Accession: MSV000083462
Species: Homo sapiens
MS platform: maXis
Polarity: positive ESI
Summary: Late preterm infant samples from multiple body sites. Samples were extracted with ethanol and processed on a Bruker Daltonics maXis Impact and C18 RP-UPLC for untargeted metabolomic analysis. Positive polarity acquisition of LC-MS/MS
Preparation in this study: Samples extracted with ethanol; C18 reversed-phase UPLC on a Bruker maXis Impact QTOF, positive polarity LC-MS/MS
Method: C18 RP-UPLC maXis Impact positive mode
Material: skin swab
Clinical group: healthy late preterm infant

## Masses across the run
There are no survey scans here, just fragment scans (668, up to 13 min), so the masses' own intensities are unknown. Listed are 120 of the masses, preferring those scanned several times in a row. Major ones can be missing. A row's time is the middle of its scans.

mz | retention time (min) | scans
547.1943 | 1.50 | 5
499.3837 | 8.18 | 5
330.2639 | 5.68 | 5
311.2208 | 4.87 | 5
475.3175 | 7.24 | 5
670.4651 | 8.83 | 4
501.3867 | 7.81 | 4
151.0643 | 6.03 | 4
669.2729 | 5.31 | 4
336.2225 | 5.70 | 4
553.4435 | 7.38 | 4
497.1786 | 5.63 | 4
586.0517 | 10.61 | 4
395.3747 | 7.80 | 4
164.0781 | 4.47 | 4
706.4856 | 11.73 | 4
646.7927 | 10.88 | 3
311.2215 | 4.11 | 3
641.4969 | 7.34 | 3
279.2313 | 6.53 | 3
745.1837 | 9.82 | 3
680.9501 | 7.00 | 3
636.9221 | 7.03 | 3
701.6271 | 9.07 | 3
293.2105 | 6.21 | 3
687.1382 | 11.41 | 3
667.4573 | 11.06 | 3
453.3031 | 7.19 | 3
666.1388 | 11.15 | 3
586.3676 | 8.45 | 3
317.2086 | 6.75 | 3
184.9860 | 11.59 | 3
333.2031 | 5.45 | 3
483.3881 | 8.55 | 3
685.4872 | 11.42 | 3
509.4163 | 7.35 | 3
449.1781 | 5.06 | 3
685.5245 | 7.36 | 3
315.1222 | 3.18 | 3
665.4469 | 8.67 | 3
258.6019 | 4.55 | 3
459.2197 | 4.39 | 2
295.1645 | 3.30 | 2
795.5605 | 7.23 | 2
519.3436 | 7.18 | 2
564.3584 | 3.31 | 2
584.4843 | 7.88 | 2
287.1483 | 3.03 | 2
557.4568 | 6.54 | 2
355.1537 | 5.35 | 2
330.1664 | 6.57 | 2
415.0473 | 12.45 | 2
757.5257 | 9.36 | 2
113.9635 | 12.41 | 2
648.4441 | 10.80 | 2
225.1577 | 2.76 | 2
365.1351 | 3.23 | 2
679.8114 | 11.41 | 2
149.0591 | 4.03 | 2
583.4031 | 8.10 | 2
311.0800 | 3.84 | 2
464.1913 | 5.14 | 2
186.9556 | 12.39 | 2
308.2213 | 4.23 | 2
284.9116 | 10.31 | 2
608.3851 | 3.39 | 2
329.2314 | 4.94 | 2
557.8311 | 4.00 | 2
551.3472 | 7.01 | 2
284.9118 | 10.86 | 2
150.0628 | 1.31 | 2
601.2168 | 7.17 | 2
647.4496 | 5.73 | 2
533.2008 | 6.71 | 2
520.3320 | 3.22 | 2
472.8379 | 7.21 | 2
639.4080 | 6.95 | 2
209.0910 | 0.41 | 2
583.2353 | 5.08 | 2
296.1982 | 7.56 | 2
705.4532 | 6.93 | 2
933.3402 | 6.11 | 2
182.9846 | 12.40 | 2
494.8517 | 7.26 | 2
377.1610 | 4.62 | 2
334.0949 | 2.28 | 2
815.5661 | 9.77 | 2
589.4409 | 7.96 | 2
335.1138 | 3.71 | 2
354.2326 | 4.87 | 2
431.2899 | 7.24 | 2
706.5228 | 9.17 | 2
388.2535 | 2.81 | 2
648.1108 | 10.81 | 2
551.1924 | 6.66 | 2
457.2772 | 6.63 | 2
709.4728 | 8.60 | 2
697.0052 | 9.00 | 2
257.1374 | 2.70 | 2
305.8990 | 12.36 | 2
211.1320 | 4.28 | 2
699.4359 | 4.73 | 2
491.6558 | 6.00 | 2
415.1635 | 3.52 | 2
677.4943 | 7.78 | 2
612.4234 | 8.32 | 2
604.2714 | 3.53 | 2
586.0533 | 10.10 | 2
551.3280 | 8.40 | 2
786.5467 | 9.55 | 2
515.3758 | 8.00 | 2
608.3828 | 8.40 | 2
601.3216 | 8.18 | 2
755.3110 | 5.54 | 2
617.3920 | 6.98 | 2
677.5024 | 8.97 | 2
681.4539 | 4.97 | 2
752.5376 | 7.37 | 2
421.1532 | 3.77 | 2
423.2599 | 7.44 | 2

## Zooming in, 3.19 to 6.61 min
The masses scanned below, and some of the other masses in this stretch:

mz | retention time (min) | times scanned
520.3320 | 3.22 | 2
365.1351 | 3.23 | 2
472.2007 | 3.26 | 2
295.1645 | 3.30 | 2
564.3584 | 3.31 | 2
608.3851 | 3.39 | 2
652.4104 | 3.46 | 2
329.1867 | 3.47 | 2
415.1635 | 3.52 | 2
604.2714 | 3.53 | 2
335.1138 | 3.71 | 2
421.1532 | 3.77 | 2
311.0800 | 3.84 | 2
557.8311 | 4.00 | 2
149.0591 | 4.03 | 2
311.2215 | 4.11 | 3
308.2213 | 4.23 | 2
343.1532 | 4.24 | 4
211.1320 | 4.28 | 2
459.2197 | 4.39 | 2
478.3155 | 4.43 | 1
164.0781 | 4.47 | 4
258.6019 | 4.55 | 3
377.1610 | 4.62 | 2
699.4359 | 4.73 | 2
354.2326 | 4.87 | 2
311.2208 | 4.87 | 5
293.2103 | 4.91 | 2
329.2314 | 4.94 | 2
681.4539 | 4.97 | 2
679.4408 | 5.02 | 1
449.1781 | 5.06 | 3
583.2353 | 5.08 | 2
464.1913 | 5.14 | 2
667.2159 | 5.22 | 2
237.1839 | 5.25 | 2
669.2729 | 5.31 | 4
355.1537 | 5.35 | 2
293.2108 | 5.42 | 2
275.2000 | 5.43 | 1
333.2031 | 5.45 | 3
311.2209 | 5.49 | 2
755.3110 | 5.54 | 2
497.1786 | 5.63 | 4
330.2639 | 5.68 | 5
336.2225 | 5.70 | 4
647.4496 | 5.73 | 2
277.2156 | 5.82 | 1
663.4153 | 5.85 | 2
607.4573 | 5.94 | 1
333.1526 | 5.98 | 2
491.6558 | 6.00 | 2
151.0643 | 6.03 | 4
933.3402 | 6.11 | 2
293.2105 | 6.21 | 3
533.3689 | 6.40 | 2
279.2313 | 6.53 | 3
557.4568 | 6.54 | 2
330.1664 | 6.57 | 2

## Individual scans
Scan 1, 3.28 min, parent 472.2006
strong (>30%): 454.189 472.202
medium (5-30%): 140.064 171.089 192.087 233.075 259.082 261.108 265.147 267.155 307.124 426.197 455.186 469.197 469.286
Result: Precursor loses H2O to 454.189, CH2O2 to 426.197. No formula scored well. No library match.

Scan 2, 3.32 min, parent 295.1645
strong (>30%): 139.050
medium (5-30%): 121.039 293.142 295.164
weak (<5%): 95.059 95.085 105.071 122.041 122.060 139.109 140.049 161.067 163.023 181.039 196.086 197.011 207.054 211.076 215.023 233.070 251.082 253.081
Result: C15H23N2O4+; most likely C15H22N2O4 as [M+H]+. No structure assigned. A better scan would help confirm this.
Peaks: 295.164 = C15H23N2O4+ precursor; 140.049 = C10H6N+; 139.050 = C6H7N2O2+; 121.039 = C6H5N2O+

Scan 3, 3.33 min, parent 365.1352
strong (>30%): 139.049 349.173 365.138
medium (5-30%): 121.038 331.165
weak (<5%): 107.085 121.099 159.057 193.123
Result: Tentative composition C20H22NaO5+. This ion alone may not settle the call. Much of the strong signal is not assigned to this ion.

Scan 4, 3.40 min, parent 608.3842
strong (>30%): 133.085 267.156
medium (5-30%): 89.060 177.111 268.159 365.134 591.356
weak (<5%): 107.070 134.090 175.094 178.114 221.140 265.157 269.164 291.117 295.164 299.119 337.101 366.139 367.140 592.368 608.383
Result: [M+NH4]+ of C26H54O14, probably HO-PEG13-OH, OCCOCCOCCOCCOCCOCCOCCOCCOCCOCCOCCOCCOCCO.
Peaks: 608.383 = C26H58NO14+ precursor; 591.356 = C26H55O14+; 267.156 = C15H23O4+; 177.111 = C8H17O4+ (*CCOCCOCCOCCO); 133.085 = C6H13O3+ (*CCOCCOCCO); 89.060 = C4H9O2+ (*CCOCCO)
Ranked candidates for C26H54O14 [M+NH4]+: HO-PEG13-OH, OCCOCCOCCOCCOCCOCCOCCOCCOCCOCCOCCOCCOCCO, p=71%; other, p=29%

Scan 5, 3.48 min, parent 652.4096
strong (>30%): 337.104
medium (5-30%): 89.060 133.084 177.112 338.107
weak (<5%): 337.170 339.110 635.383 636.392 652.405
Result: Tentative composition C28H62NO15+.

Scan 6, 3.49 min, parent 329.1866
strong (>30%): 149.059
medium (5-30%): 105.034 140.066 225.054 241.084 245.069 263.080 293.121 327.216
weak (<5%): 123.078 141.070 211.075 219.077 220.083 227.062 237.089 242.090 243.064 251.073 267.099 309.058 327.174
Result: Candidate ion formulas, none certain: C19H25N2O3+, score 0.39. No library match.

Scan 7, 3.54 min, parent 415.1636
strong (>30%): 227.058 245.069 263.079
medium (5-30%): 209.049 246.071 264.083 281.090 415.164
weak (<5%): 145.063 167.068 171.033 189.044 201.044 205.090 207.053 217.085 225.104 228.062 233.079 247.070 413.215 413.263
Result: Tentative composition C19H27O10+. May be an in-source fragment. Much of the strong signal is not assigned to this ion.

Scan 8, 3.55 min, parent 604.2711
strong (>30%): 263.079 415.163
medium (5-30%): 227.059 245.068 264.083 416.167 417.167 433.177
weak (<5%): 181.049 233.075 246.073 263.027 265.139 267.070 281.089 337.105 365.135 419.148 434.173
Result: Tentative composition C30H39N5NaO7+. This ion alone may not settle the call.

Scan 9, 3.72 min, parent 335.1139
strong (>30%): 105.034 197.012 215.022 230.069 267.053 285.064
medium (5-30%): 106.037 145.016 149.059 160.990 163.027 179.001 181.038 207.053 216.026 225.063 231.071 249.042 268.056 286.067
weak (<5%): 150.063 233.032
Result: Reads as metal adduct ion.

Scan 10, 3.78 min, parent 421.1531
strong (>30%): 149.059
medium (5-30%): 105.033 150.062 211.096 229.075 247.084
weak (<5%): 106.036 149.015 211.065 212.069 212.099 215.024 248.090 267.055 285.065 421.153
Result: Candidate ion formulas, none certain: C19H25N4O5S+, score 0.12. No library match.

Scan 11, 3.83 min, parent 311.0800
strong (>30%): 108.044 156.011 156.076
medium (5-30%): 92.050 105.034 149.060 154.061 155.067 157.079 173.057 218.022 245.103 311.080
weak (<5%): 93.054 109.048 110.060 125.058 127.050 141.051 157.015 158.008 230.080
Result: [M+H]+ of C12H14N4O4S, probably Sulfadimethoxine, COc1cc(NS(=O)(=O)c2ccc(N)cc2)nc(OC)n1.
Peaks: 311.080 = C12H15N4O4S+ precursor; 245.103 = C12H13N4O2+; 173.057 = C6H9N2O4+; 156.076 = C6H10N3O2+ (*Nc1cc(OC)nc(OC)n1); 156.011 = C6H6NO2S+ (*S(=O)(=O)c1ccc(N)cc1); 154.061 = C6H8N3O2+ (*Nc1cc(OC)nc(OC)n1); 149.060 = C9H9O2+; 108.044 = C6H6NO+; 105.034 = C7H5O+; 92.050 = C6H6N+ (*c1ccc(N)cc1)
Ranked candidates for C12H14N4O4S [M+H]+: Sulfadimethoxine, COc1cc(NS(=O)(=O)c2ccc(N)cc2)nc(OC)n1, p=78%; sulphamoprine, COc1cc(OC)nc(NS(=O)(=O)c2ccc(N)cc2)n1, p=9%; Sulfadoxine, COc1ncnc(NS(=O)(=O)c2ccc(N)cc2)c1OC, p=5%; other, p=8%

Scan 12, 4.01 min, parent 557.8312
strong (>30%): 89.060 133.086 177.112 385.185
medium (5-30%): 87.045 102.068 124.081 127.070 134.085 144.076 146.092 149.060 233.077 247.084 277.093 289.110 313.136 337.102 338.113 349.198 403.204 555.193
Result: Low-mass fragments fit 89.060 C4H9O2+, 87.045 C4H7O2+. No formula scored well. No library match.

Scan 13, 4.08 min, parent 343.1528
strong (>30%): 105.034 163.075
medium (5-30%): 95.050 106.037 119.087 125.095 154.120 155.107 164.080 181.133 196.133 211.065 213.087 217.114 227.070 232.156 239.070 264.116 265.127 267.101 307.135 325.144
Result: C20H23O5+; most likely C20H22O5 as [M+H]+. No structure assigned.
Peaks: 325.144 = C20H21O4+; 307.135 = C20H19O3+; 267.101 = C17H15O3+; 239.070 = C15H11O3+; 227.070 = C14H11O3+; 163.075 = C10H11O2+; 155.107 = C9H15O2+; 125.095 = C8H13O+; 119.087 = C9H11+; 105.034 = C7H5O+; 95.050 = C6H7O+
Ranked candidates for C20H22O5 [M+H]+: Di(propylene glycol) dibenzoate, CC(COCC(C)OC(=O)c1ccccc1)OC(=O)c1ccccc1, p=21%; 3-(3-benzoyloxypropoxy)propyl benzoate, O=C(OCCCOCCCOC(=O)c1ccccc1)c1ccccc1, p=4%; other, p=75%

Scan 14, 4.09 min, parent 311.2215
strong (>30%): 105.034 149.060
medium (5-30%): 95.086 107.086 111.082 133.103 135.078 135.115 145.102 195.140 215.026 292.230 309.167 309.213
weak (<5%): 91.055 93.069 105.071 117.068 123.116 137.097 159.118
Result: Tentative composition C18H31O4+.
Peaks: 195.140 = C12H19O2+; 159.118 = C12H15+; 149.060 = C9H9O2+; 145.102 = C11H13+; 137.097 = C9H13O+; 135.115 = C10H15+; 133.103 = C10H13+; 123.116 = C9H15+; 111.082 = C7H11O+; 107.086 = C8H11+; 105.071 = C8H9+; 105.034 = C7H5O+; 95.086 = C7H11+; 93.069 = C7H9+; 91.055 = C7H7+

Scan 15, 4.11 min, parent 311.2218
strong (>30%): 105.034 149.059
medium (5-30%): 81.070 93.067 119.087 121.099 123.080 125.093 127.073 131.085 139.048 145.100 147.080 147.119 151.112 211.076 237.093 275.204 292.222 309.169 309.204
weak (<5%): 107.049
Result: Tentative composition C18H31O4+.
Peaks: 151.112 = C10H15O+; 149.059 = C9H9O2+; 147.080 = C10H11O+; 145.100 = C11H13+; 131.085 = C10H11+; 123.080 = C8H11O+; 119.087 = C9H11+; 107.049 = C7H7O+; 105.034 = C7H5O+; 81.070 = C6H9+

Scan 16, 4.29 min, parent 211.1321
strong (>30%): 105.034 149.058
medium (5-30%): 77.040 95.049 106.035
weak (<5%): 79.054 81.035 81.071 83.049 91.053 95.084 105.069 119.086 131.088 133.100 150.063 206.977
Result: C12H19O3+; most likely C12H18O3 as [M+H]+. No structure assigned. A better scan would help confirm this.
Peaks: 149.058 = C9H9O2+; 105.034 = C7H5O+; 95.049 = C6H7O+; 77.040 = C6H5+

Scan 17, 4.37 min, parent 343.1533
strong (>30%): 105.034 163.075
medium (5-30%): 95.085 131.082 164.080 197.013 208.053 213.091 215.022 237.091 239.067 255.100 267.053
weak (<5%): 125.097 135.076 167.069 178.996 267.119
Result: C20H23O5+; most likely C20H22O5 as [M+H]+. No structure assigned.
Peaks: 267.119 = C14H19O5+; 255.100 = C16H15O3+; 239.067 = C15H11O3+; 237.091 = C16H13O2+; 213.091 = C14H13O2+; 163.075 = C10H11O2+; 125.097 = C8H13O+; 105.034 = C7H5O+; 95.085 = C7H11+

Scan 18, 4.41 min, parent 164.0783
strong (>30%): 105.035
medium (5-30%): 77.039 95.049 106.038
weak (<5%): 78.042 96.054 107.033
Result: Ion formula C10H11O2+; adduct and structure open. The selected precursor is its M+1 isotope peak.

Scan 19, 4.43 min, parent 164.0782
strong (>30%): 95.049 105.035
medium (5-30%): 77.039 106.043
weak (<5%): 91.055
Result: Tentative composition C10H11O2+. The selected precursor is its M+1 isotope peak.

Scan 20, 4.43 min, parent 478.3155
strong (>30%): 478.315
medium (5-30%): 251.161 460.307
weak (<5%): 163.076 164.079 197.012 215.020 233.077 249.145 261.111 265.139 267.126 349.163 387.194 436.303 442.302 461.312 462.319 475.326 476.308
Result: Precursor loses H2O to 460.307. Candidate ion formulas, none certain: C25H45NNaO6+, score 0.36. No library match.

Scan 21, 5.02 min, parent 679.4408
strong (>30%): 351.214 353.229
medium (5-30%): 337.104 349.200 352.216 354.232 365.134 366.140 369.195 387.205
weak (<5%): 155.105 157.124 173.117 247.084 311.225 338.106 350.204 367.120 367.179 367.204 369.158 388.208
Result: Tentative composition C36H64NaO10+.
Peaks: 387.205 = C19H31O8+; 369.195 = C19H29O7+; 173.117 = C9H17O3+

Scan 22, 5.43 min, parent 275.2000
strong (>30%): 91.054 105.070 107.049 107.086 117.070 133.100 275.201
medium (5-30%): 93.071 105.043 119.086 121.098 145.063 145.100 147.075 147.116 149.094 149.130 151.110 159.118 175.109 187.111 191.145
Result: Tentative composition C18H27O2+.
Peaks: 275.201 = C18H27O2+ precursor; 191.145 = C13H19O+; 187.111 = C13H15O+; 159.118 = C12H15+; 151.110 = C10H15O+; 147.116 = C11H15+; 145.100 = C11H13+; 133.100 = C10H13+; 119.086 = C9H11+; 117.070 = C9H9+; 107.086 = C8H11+; 107.049 = C7H7O+; 105.070 = C8H9+; 93.071 = C7H9+; 91.054 = C7H7+

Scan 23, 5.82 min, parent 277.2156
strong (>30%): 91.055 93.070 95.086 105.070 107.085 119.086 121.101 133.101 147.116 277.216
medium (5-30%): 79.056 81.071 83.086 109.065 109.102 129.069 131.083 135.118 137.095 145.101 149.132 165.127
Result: Ion formula C18H29O2+; adduct and structure open.
Peaks: 277.216 = C18H29O2+ precursor; 165.127 = C11H17O+; 149.132 = C11H17+; 147.116 = C11H15+; 145.101 = C11H13+; 137.095 = C9H13O+; 135.118 = C10H15+; 133.101 = C10H13+; 129.069 = C10H9+; 121.101 = C9H13+; 119.086 = C9H11+; 109.102 = C8H13+; 109.065 = C7H9O+; 107.085 = C8H11+; 105.070 = C8H9+; 95.086 = C7H11+; 93.070 = C7H9+; 91.055 = C7H7+; 83.086 = C6H11+; 81.071 = C6H9+

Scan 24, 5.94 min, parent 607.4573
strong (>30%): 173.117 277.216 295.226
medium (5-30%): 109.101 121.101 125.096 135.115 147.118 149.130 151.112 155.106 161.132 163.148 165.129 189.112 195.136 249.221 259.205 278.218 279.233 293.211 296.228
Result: Tentative composition C36H63O7+.
Peaks: 295.226 = C18H31O3+; 293.211 = C18H29O3+; 279.233 = C18H31O2+; 277.216 = C18H29O2+; 259.205 = C18H27O+; 249.221 = C17H29O+; 195.136 = C12H19O2+; 189.112 = C9H17O4+; 173.117 = C9H17O3+; 163.148 = C12H19+; 161.132 = C12H17+; 155.106 = C9H15O2+; 151.112 = C10H15O+; 149.130 = C11H17+; 147.118 = C11H15+; 135.115 = C10H15+; 125.096 = C8H13O+; 121.101 = C9H13+; 109.101 = C8H13+

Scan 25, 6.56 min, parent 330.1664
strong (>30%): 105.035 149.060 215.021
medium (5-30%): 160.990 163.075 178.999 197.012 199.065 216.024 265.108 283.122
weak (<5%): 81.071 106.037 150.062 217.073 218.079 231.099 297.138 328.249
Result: Candidate ion formulas, none certain: C19H24NO4+, score 0.16. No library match.

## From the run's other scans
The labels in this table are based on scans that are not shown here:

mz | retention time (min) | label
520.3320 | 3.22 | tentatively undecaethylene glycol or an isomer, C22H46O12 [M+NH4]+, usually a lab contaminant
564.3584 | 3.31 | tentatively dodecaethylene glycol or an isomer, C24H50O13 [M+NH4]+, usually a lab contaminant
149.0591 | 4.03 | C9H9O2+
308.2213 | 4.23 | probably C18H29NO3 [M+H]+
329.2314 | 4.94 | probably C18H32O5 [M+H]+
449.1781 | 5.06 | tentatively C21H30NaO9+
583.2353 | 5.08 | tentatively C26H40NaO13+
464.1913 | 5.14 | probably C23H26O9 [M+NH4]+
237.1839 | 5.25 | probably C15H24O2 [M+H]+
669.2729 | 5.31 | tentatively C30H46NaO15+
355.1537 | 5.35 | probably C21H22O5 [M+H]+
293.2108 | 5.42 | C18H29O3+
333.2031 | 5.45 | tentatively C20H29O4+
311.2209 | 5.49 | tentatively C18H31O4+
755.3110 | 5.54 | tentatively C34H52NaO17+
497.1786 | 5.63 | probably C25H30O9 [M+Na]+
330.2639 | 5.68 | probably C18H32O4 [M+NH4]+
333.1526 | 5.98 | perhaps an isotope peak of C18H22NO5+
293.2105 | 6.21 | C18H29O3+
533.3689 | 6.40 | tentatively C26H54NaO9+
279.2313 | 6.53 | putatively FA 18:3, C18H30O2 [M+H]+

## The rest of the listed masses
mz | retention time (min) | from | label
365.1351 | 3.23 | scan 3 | tentatively C20H22NaO5+ (the spectrum may be mixed)
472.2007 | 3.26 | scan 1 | not assigned
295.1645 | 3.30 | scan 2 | probably C15H22N2O4 [M+H]+
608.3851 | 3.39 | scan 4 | likely HO-PEG13-OH, C26H54O14 [M+NH4]+, usually a lab contaminant
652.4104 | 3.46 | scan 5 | tentatively C28H62NO15+
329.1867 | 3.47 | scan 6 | not assigned
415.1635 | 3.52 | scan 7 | tentatively C19H27O10+ (the spectrum may be mixed)
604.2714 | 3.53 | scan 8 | tentatively C30H39N5NaO7+
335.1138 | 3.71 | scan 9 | probably a metal adduct ion
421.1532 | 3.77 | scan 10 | not assigned
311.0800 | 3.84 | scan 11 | likely Sulfadimethoxine, C12H14N4O4S [M+H]+, often an added standard
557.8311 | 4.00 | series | probably an ethoxylated polymer, one of a series with steps of C2H4O
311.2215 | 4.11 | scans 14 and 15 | tentatively C18H31O4+
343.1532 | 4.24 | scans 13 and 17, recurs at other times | probably C20H22O5 [M+H]+ (perhaps background, or a peak's tail)
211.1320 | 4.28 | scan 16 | probably C12H18O3 [M+H]+
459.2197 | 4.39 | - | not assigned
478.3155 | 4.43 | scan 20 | not assigned
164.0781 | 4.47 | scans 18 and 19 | perhaps an isotope peak of C10H11O2+
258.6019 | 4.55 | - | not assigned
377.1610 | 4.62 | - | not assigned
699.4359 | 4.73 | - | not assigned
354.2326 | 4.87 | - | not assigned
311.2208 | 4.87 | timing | probably [M+H-H2O]+ of the molecule that gives 329.2314 (C18H32O5)
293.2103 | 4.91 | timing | probably [M+H-2H2O]+ of the molecule that gives 329.2314 (C18H32O5)
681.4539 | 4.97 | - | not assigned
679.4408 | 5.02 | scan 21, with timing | probably [2M+Na]+ of the molecule that gives 329.2314 (C18H32O5)
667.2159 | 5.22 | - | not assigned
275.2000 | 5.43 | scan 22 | tentatively C18H27O2+
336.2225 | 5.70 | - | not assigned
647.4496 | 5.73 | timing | probably [2M+Na]+ of the molecule that gives 330.2639 (C18H32O4)
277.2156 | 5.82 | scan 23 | C18H29O2+
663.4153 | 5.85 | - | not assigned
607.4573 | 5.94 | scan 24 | tentatively C36H63O7+
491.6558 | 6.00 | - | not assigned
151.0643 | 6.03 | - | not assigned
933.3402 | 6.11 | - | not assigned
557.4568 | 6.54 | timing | probably [2M+H]+ of the molecule that gives 279.2313 (putatively FA 18:3)
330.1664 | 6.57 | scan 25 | not assigned

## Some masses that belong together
- At 4.94 min, 4 masses probably come from one molecule, C18H32O5: 329.2314 [M+H]+, 311.2208 [M+H-H2O]+, 293.2103 [M+H-2H2O]+ and 679.4408 [2M+Na]+.
- At 5.68 min, 2 masses probably come from one molecule, C18H32O4: 330.2639 [M+NH4]+ and 647.4496 [2M+Na]+.
- At 6.53 min, 2 masses probably come from one molecule, putatively FA 18:3 (C18H30O2): 279.2313 [M+H]+ and 557.4568 [2M+H]+.